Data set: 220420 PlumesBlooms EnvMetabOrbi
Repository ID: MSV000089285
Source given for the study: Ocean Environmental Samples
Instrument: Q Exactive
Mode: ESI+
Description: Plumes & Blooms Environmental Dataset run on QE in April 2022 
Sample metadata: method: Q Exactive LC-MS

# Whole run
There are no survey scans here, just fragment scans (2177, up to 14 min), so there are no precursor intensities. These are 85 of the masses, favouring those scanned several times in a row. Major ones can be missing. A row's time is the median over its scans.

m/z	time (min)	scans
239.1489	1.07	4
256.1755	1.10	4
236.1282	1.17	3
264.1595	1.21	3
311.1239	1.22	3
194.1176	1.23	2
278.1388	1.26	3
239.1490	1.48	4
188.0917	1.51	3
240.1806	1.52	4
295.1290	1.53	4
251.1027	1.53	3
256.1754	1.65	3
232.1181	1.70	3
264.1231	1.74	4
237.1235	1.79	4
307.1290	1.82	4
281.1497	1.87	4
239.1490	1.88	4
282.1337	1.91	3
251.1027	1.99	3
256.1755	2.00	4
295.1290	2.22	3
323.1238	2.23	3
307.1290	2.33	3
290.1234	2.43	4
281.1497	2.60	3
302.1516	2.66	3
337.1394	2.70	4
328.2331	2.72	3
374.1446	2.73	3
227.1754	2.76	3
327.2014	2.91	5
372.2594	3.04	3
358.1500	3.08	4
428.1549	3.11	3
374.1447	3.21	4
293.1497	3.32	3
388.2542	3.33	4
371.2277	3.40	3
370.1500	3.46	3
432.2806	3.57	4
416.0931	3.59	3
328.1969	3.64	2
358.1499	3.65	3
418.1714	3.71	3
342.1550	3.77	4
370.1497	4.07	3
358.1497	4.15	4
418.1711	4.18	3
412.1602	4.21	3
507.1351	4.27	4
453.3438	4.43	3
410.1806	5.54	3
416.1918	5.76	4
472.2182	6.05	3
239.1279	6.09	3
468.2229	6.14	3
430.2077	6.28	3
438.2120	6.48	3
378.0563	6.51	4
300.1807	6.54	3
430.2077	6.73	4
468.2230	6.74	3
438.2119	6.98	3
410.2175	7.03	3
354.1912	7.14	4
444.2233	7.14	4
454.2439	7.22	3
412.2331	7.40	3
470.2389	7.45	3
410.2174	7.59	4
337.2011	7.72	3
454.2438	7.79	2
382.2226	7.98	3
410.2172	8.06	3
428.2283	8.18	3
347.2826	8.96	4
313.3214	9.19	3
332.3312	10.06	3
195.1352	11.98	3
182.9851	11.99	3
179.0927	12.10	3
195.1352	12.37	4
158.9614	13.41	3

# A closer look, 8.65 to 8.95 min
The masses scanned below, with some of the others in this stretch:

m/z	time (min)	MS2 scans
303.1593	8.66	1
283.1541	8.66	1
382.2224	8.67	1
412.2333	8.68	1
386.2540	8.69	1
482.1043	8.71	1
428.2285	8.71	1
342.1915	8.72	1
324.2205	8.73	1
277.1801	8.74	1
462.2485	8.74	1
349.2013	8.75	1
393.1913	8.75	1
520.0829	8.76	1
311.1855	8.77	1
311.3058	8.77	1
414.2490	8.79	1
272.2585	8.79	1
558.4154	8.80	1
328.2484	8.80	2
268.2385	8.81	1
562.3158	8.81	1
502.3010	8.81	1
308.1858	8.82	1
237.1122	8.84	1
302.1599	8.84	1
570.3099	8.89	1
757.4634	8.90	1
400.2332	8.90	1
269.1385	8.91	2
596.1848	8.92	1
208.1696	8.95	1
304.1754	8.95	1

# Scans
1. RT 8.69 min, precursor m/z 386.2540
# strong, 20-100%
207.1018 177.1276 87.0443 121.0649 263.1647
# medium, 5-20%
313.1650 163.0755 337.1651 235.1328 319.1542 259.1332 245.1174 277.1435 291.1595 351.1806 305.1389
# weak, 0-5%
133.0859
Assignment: [M+NH4]+ of C20H32O6, probably Cc1cc(CCC(=O)OCCOCCOCCO)cc(C(C)(C)C)c1O. (p = 0.76). Class: Benzene and substituted derivatives.
Peak assignments:
- 313.1650 = C16H25O6+ (C4H11N lost)
- 291.1595 = C17H23O4+
- 207.1018 = C12H15O3+
- 177.1276 = C12H17O+
- 163.0755 = C10H11O2+
- 133.0859 = C6H13O3+
- 121.0649 = C8H9O+
- 87.0443 = C4H7O2+
Chance of each structure for C20H32O6 [M+NH4]+:
- 0.76 Cc1cc(CCC(=O)OCCOCCOCCO)cc(C(C)(C)C)c1O
- 0.24 not listed

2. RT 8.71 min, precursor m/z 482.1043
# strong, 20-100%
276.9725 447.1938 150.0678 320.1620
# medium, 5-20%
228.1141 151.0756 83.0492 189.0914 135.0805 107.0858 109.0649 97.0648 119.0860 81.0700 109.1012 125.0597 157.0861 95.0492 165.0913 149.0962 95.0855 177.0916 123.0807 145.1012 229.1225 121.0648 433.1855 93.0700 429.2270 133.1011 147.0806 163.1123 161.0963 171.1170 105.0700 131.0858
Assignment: By mass alone: 171.1170 C13H15+, 165.0913 C10H13O2+, 163.1123 C11H15O+, 157.0861 C8H13O3+, 151.0756 C9H11O2+, 149.0962 C10H13O+, 145.1012 C11H13+, 135.0805 C9H11O+, 133.1011 C10H13+, 131.0858 C10H11+, 125.0597 C7H9O2+, 123.0807 C8H11O+, 121.0648 C8H9O+, 119.0860 C9H11+, 109.1012 C8H13+, 109.0649 C7H9O+, 107.0858 C8H11+, 105.0700 C8H9+, 97.0648 C6H9O+, 95.0855 C7H11+, 95.0492 C6H7O+, 93.0700 C7H9+, 83.0492 C5H7O+, 81.0700 C6H9+. No confident formula. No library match.

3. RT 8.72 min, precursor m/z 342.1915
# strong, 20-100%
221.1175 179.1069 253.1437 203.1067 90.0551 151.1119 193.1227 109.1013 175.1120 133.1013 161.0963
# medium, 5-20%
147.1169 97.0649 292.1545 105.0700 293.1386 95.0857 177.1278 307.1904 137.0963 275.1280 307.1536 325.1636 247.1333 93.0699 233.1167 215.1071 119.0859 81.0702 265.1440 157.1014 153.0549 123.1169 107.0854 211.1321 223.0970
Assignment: Composition C17H28NO6+; not identified further. (p = 0.97).
Peak assignments:
- 307.1536 = C17H23O5+ (H2O + NH3 lost)
- 293.1386 = C16H21O5+
- 292.1545 = C16H22NO4+
- 275.1280 = C16H19O4+
- 265.1440 = C15H21O4+ (C2H7NO2 lost)
- 253.1437 = C14H21O4+ (C3H7NO2 lost)
- 247.1333 = C15H19O3+
- 233.1167 = C14H17O3+
- 223.0970 = C12H15O4+
- 221.1175 = C13H17O3+
- 215.1071 = C14H15O2+
- 211.1321 = C12H19O3+
- 193.1227 = C12H17O2+
- 179.1069 = C11H15O2+
- 177.1278 = C12H17O+
- 175.1120 = C12H15O+
- 161.0963 = C11H13O+
- 157.1014 = C12H13+
- 153.0549 = C8H9O3+
- 151.1119 = C10H15O+
- 147.1169 = C11H15+
- 137.0963 = C9H13O+
- 133.1013 = C10H13+
- 123.1169 = C9H15+
- 119.0859 = C9H11+
- 109.1013 = C8H13+
- 107.0854 = C8H11+
- 105.0700 = C8H9+
- 97.0649 = C6H9O+
- 95.0857 = C7H11+
- 93.0699 = C7H9+
- 90.0551 = C3H8NO2+
- 81.0702 = C6H9+

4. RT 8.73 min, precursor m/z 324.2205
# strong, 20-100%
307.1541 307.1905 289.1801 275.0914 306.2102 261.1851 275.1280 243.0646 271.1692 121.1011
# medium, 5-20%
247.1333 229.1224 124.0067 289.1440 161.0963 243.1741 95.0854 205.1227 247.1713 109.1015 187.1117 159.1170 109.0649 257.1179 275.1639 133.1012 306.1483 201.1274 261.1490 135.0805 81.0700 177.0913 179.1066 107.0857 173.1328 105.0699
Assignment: Composition C15H34NO4S+; not identified further. This scan alone may not settle the call.

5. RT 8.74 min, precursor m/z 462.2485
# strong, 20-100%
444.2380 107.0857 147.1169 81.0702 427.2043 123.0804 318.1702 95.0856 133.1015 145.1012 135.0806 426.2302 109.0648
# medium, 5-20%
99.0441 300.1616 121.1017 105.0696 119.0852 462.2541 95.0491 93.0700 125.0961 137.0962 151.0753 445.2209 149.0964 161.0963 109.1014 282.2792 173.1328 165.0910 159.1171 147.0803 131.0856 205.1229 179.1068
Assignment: Composition C25H36NO7+; not identified further. (p = 0.91).
Peak assignments:
- 462.2541 = C25H36NO7+ precursor
- 444.2380 = C25H34NO6+ (H2O lost)
- 318.1702 = C18H24NO4+
- 205.1229 = C13H17O2+
- 179.1068 = C11H15O2+
- 173.1328 = C13H17+
- 165.0910 = C10H13O2+
- 161.0963 = C11H13O+
- 159.1171 = C12H15+
- 151.0753 = C9H11O2+
- 149.0964 = C10H13O+
- 147.1169 = C11H15+
- 147.0803 = C10H11O+
- 145.1012 = C11H13+
- 137.0962 = C9H13O+
- 135.0806 = C9H11O+
- 133.1015 = C10H13+
- 131.0856 = C10H11+
- 125.0961 = C8H13O+
- 123.0804 = C8H11O+
- 121.1017 = C9H13+
- 119.0852 = C9H11+
- 109.1014 = C8H13+
- 109.0648 = C7H9O+
- 107.0857 = C8H11+
- 105.0696 = C8H9+
- 99.0441 = C5H7O2+
- 95.0856 = C7H11+
- 95.0491 = C6H7O+
- 93.0700 = C7H9+
- 81.0702 = C6H9+

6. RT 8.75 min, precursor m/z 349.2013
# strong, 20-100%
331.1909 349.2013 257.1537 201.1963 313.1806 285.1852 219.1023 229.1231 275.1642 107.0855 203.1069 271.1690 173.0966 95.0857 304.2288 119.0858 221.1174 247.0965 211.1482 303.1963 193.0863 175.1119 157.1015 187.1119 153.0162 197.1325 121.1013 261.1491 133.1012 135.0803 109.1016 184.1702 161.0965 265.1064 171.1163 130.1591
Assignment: Ion C20H29O5+, likely [M+H]+ of C20H28O5; structure open. (p = 0.86).
Peak assignments:
- 349.2013 = C20H29O5+ precursor
- 331.1909 = C20H27O4+ (H2O lost)
- 313.1806 = C20H25O3+ (2 H2O lost)
- 303.1963 = C19H27O3+ (CH2O2 lost)
- 285.1852 = C19H25O2+ (CH2O2 + H2O lost)
- 275.1642 = C17H23O3+ (C3H6O2 lost)
- 271.1690 = C18H23O2+ (C2H6O3 lost)
- 265.1064 = C14H17O5+ (C6H12 lost)
- 261.1491 = C16H21O3+ (C4H8O2 lost)
- 257.1537 = C17H21O2+ (C3H8O3 lost)
- 247.0965 = C14H15O4+
- 229.1231 = C15H17O2+
- 221.1174 = C13H17O3+
- 219.1023 = C13H15O3+
- 211.1482 = C16H19+
- 203.1069 = C13H15O2+
- 197.1325 = C15H17+
- 193.0863 = C11H13O3+
- 187.1119 = C13H15O+
- 175.1119 = C12H15O+
- 173.0966 = C12H13O+
- 171.1163 = C13H15+
- 161.0965 = C11H13O+
- 157.1015 = C12H13+
- 135.0803 = C9H11O+
- 133.1012 = C10H13+
- 121.1013 = C9H13+
- 119.0858 = C9H11+
- 109.1016 = C8H13+
- 107.0855 = C8H11+
- 95.0857 = C7H11+

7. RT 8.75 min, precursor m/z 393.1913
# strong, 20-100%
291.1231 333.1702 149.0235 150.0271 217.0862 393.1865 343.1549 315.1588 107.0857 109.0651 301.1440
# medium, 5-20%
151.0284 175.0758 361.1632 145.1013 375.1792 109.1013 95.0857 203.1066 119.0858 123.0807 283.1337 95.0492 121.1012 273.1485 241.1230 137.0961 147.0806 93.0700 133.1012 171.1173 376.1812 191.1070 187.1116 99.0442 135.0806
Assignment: Ion formula probably C21H29O7+. The call may need more than this one scan. (p = 0.57).
Peak assignments:
- 393.1865 = C21H29O7+ precursor
- 343.1549 = C20H23O5+
- 333.1702 = C19H25O5+ (C2H4O2 lost)
- 315.1588 = C19H23O4+ (C2H6O3 lost)
- 301.1440 = C18H21O4+ (C3H8O3 lost)
- 291.1231 = C16H19O5+
- 283.1337 = C18H19O3+
- 273.1485 = C17H21O3+
- 241.1230 = C16H17O2+
- 217.0862 = C13H13O3+
- 203.1066 = C13H15O2+
- 191.1070 = C12H15O2+
- 187.1116 = C13H15O+
- 175.0758 = C11H11O2+
- 171.1173 = C13H15+
- 149.0235 = C8H5O3+
- 147.0806 = C10H11O+
- 145.1013 = C11H13+
- 137.0961 = C9H13O+
- 135.0806 = C9H11O+
- 133.1012 = C10H13+
- 123.0807 = C8H11O+
- 121.1012 = C9H13+
- 119.0858 = C9H11+
- 109.1013 = C8H13+
- 109.0651 = C7H9O+
- 107.0857 = C8H11+
- 99.0442 = C5H7O2+
- 95.0857 = C7H11+
- 95.0492 = C6H7O+
- 93.0700 = C7H9+

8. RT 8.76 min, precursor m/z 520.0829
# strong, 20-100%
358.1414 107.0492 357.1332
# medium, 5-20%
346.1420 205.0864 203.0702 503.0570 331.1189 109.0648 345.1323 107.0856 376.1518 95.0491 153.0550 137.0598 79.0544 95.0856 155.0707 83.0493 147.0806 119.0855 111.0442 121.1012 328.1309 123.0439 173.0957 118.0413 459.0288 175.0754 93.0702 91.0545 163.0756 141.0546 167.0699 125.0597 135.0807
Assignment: Neutral losses: NH3 to 503.0570. By mass alone: 155.0707 C8H11O3+, 153.0550 C8H9O3+, 141.0546 C7H9O3+, 137.0598 C8H9O2+, 135.0807 C9H11O+, 125.0597 C7H9O2+, 123.0439 C7H7O2+, 121.1012 C9H13+, 119.0855 C9H11+, 111.0442 C6H7O2+, 109.0648 C7H9O+, 107.0856 C8H11+, 107.0492 C7H7O+, 95.0856 C7H11+, 95.0491 C6H7O+, 93.0702 C7H9+, 91.0545 C7H7+, 83.0493 C5H7O+, 79.0544 C6H7+. No confident formula. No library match.

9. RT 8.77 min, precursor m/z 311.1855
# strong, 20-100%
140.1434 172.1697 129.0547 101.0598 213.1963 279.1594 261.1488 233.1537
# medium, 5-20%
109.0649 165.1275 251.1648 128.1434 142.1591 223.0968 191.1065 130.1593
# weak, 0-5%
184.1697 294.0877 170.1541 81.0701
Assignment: Ion formula probably C17H27O5+. This scan alone may not settle the call. (p = 0.89).
Peak assignments:
- 279.1594 = C16H23O4+ (CH4O lost)
- 261.1488 = C16H21O3+
- 251.1648 = C15H23O3+ (C2H4O2 lost)
- 233.1537 = C15H21O2+ (C2H6O3 lost)
- 223.0968 = C12H15O4+ (C5H12O lost)
- 191.1065 = C12H15O2+
- 165.1275 = C11H17O+
- 129.0547 = C6H9O3+
- 109.0649 = C7H9O+
- 101.0598 = C5H9O2+
- 81.0701 = C6H9+

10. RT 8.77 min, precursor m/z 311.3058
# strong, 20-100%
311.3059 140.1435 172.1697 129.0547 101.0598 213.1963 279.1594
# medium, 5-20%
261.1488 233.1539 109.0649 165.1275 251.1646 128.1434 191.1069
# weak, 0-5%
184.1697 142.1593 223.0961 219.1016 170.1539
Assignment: Ion C19H39N2O+, likely [M+H]+ of C19H38N2O; structure open. This scan alone may not settle the call. (p = 0.78).
Peak assignments:
- 311.3059 = C19H39N2O+ precursor
- 213.1963 = C12H25N2O+ (C7H14 lost)
- 184.1697 = C11H22NO+
- 172.1697 = C10H22NO+
- 170.1539 = C10H20NO+
- 165.1275 = C11H17O+
- 142.1593 = C9H20N+
- 140.1435 = C9H18N+
- 128.1434 = C8H18N+
- 109.0649 = C7H9O+

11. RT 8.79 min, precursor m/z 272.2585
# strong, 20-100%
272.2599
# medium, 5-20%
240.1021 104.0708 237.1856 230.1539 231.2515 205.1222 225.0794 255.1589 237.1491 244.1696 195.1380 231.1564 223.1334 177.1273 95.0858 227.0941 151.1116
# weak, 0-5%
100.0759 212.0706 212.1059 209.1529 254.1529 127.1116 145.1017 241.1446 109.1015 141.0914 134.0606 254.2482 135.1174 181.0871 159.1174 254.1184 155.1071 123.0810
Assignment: Ion formula probably C16H34NO2+.

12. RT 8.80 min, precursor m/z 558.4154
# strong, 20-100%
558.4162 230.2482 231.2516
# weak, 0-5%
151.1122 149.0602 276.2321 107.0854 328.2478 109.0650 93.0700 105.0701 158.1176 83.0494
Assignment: Composition C34H56NO5+; not identified further. (p = 0.91).
Peak assignments:
- 558.4162 = C34H56NO5+ precursor
- 328.2478 = C18H34NO4+
- 276.2321 = C18H30NO+
- 230.2482 = C14H32NO+
- 158.1176 = C8H16NO2+
- 151.1122 = C10H15O+
- 149.0602 = C9H9O2+
- 109.0650 = C7H9O+
- 107.0854 = C8H11+
- 105.0701 = C8H9+
- 93.0700 = C7H9+
- 83.0494 = C5H7O+

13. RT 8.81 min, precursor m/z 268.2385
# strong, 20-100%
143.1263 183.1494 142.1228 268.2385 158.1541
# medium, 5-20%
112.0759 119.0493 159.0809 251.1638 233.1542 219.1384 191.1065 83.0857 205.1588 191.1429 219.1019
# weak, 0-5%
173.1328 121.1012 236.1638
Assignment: By mass alone: 158.1541 C9H20NO+, 142.1228 C8H16NO+, 112.0759 C6H10NO+, 83.0857 C6H11+. No confident formula. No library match.

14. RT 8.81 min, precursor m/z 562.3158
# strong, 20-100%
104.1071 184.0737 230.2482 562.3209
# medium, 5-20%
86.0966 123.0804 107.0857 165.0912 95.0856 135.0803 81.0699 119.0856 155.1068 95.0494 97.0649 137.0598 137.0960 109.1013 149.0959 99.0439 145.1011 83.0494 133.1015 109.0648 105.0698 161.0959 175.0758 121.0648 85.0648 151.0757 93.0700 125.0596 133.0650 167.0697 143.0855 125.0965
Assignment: By mass alone: 165.0912 C10H13O2+, 161.0959 C11H13O+, 155.1068 C9H15O2+, 151.0757 C9H11O2+, 149.0959 C10H13O+, 145.1011 C11H13+, 143.0855 C11H11+, 137.0960 C9H13O+, 137.0598 C8H9O2+, 135.0803 C9H11O+, 133.1015 C10H13+, 125.0965 C8H13O+, 125.0596 C7H9O2+, 123.0804 C8H11O+, 121.0648 C8H9O+, 119.0856 C9H11+, 109.1013 C8H13+, 109.0648 C7H9O+, 107.0857 C8H11+, 105.0698 C8H9+, 104.1071 C5H14NO+, 99.0439 C5H7O2+, 97.0649 C6H9O+, 95.0856 C7H11+, 95.0494 C6H7O+, 93.0700 C7H9+, 86.0966 C5H12N+, 85.0648 C5H9O+, 83.0494 C5H7O+, 81.0699 C6H9+. Commonly read as 104.1071 (choline), though other structures fit. Candidate ion formulas, none certain: C34H44NO6+, score 0.26. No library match.

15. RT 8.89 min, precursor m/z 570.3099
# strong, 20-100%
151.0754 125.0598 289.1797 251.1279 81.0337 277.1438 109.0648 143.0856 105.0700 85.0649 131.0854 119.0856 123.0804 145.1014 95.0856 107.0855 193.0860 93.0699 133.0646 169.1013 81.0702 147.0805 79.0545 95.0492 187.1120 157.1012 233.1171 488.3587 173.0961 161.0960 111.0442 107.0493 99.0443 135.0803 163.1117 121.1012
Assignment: By mass alone: 169.1013 C13H13+, 163.1117 C11H15O+, 161.0960 C11H13O+, 157.1012 C12H13+, 151.0754 C9H11O2+, 145.1014 C11H13+, 143.0856 C11H11+, 135.0803 C9H11O+, 133.0646 C9H9O+, 131.0854 C10H11+, 125.0598 C7H9O2+, 123.0804 C8H11O+, 121.1012 C9H13+, 119.0856 C9H11+, 111.0442 C6H7O2+, 109.0648 C7H9O+, 107.0855 C8H11+, 107.0493 C7H7O+, 105.0700 C8H9+, 99.0443 C5H7O2+, 95.0856 C7H11+, 95.0492 C6H7O+, 93.0699 C7H9+, 85.0649 C5H9O+, 81.0702 C6H9+, 81.0337 C5H5O+, 79.0545 C6H7+. Candidate ion formulas, none certain: C29H48NO8S+, score 0.28. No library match.

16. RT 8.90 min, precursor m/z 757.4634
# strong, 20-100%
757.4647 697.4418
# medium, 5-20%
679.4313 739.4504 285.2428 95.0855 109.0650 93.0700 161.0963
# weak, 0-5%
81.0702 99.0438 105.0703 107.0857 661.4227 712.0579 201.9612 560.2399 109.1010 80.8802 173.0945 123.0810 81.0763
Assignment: Ion formula probably C42H65N2O10+. (p = 0.89).
Peak assignments:
- 757.4647 = C42H65N2O10+ precursor
- 697.4418 = C40H61N2O8+ (C2H4O2 lost)
- 679.4313 = C40H59N2O7+ (C2H6O3 lost)
- 661.4227 = C40H57N2O6+
- 285.2428 = C17H33O3+
- 161.0963 = C11H13O+
- 123.0810 = C8H11O+
- 109.1010 = C8H13+
- 109.0650 = C7H9O+
- 107.0857 = C8H11+
- 105.0703 = C8H9+
- 99.0438 = C5H7O2+
- 95.0855 = C7H11+
- 93.0700 = C7H9+
- 81.0702 = C6H9+

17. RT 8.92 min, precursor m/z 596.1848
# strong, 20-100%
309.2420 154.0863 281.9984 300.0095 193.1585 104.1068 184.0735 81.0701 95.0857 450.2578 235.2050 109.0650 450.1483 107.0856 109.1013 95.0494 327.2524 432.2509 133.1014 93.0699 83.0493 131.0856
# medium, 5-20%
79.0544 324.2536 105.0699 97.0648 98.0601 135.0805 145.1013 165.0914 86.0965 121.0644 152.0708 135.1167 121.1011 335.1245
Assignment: By mass alone: 165.0914 C10H13O2+, 154.0863 C8H12NO2+, 152.0708 C8H10NO2+, 145.1013 C11H13+, 135.1167 C10H15+, 135.0805 C9H11O+, 133.1014 C10H13+, 131.0856 C10H11+, 121.1011 C9H13+, 121.0644 C8H9O+, 109.1013 C8H13+, 109.0650 C7H9O+, 107.0856 C8H11+, 105.0699 C8H9+, 104.1068 C5H14NO+, 98.0601 C5H8NO+, 97.0648 C6H9O+, 95.0857 C7H11+, 95.0494 C6H7O+, 93.0699 C7H9+, 86.0965 C5H12N+, 83.0493 C5H7O+, 81.0701 C6H9+, 79.0544 C6H7+. Commonly read as 104.1068 (choline), though other structures fit. No confident formula. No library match.

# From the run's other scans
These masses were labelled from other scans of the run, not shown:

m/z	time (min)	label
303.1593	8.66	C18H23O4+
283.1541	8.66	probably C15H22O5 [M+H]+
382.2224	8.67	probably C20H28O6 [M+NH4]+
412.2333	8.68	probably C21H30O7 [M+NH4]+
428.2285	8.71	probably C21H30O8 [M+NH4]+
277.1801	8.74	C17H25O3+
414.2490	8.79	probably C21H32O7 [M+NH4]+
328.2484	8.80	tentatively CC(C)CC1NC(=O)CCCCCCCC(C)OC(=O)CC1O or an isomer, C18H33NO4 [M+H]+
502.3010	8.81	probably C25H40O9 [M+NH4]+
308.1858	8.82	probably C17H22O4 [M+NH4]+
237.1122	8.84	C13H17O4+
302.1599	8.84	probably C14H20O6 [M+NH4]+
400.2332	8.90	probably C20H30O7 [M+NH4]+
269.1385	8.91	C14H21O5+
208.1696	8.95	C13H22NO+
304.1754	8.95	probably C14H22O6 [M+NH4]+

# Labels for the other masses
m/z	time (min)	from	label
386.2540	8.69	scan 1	likely Cc1cc(CCC(=O)OCCOCCOCCO)cc(C(C)(C)C)c1O, C20H32O6 [M+NH4]+, usually a lab contaminant
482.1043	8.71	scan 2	not assigned
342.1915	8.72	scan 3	C17H28NO6+
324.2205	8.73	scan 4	probably C15H34NO4S+
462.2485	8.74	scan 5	C25H36NO7+
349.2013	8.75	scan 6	probably C20H28O5 [M+H]+
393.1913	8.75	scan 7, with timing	probably [M+H-H2O]+ of the molecule that gives 428.2285 (C21H30O8)
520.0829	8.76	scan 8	not assigned
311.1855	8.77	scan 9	tentatively C17H27O5+
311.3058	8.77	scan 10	probably C19H38N2O [M+H]+
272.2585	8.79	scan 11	tentatively C16H34NO2+
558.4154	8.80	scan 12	C34H56NO5+
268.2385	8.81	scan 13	not assigned
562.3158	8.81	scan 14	not assigned
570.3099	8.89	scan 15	not assigned
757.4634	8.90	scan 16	tentatively C42H65N2O10+
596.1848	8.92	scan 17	not assigned

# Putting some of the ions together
- At 8.71 min, 2 masses probably come from one molecule, C21H30O8: 428.2285 [M+NH4]+ and 393.1913 [M+H-H2O]+.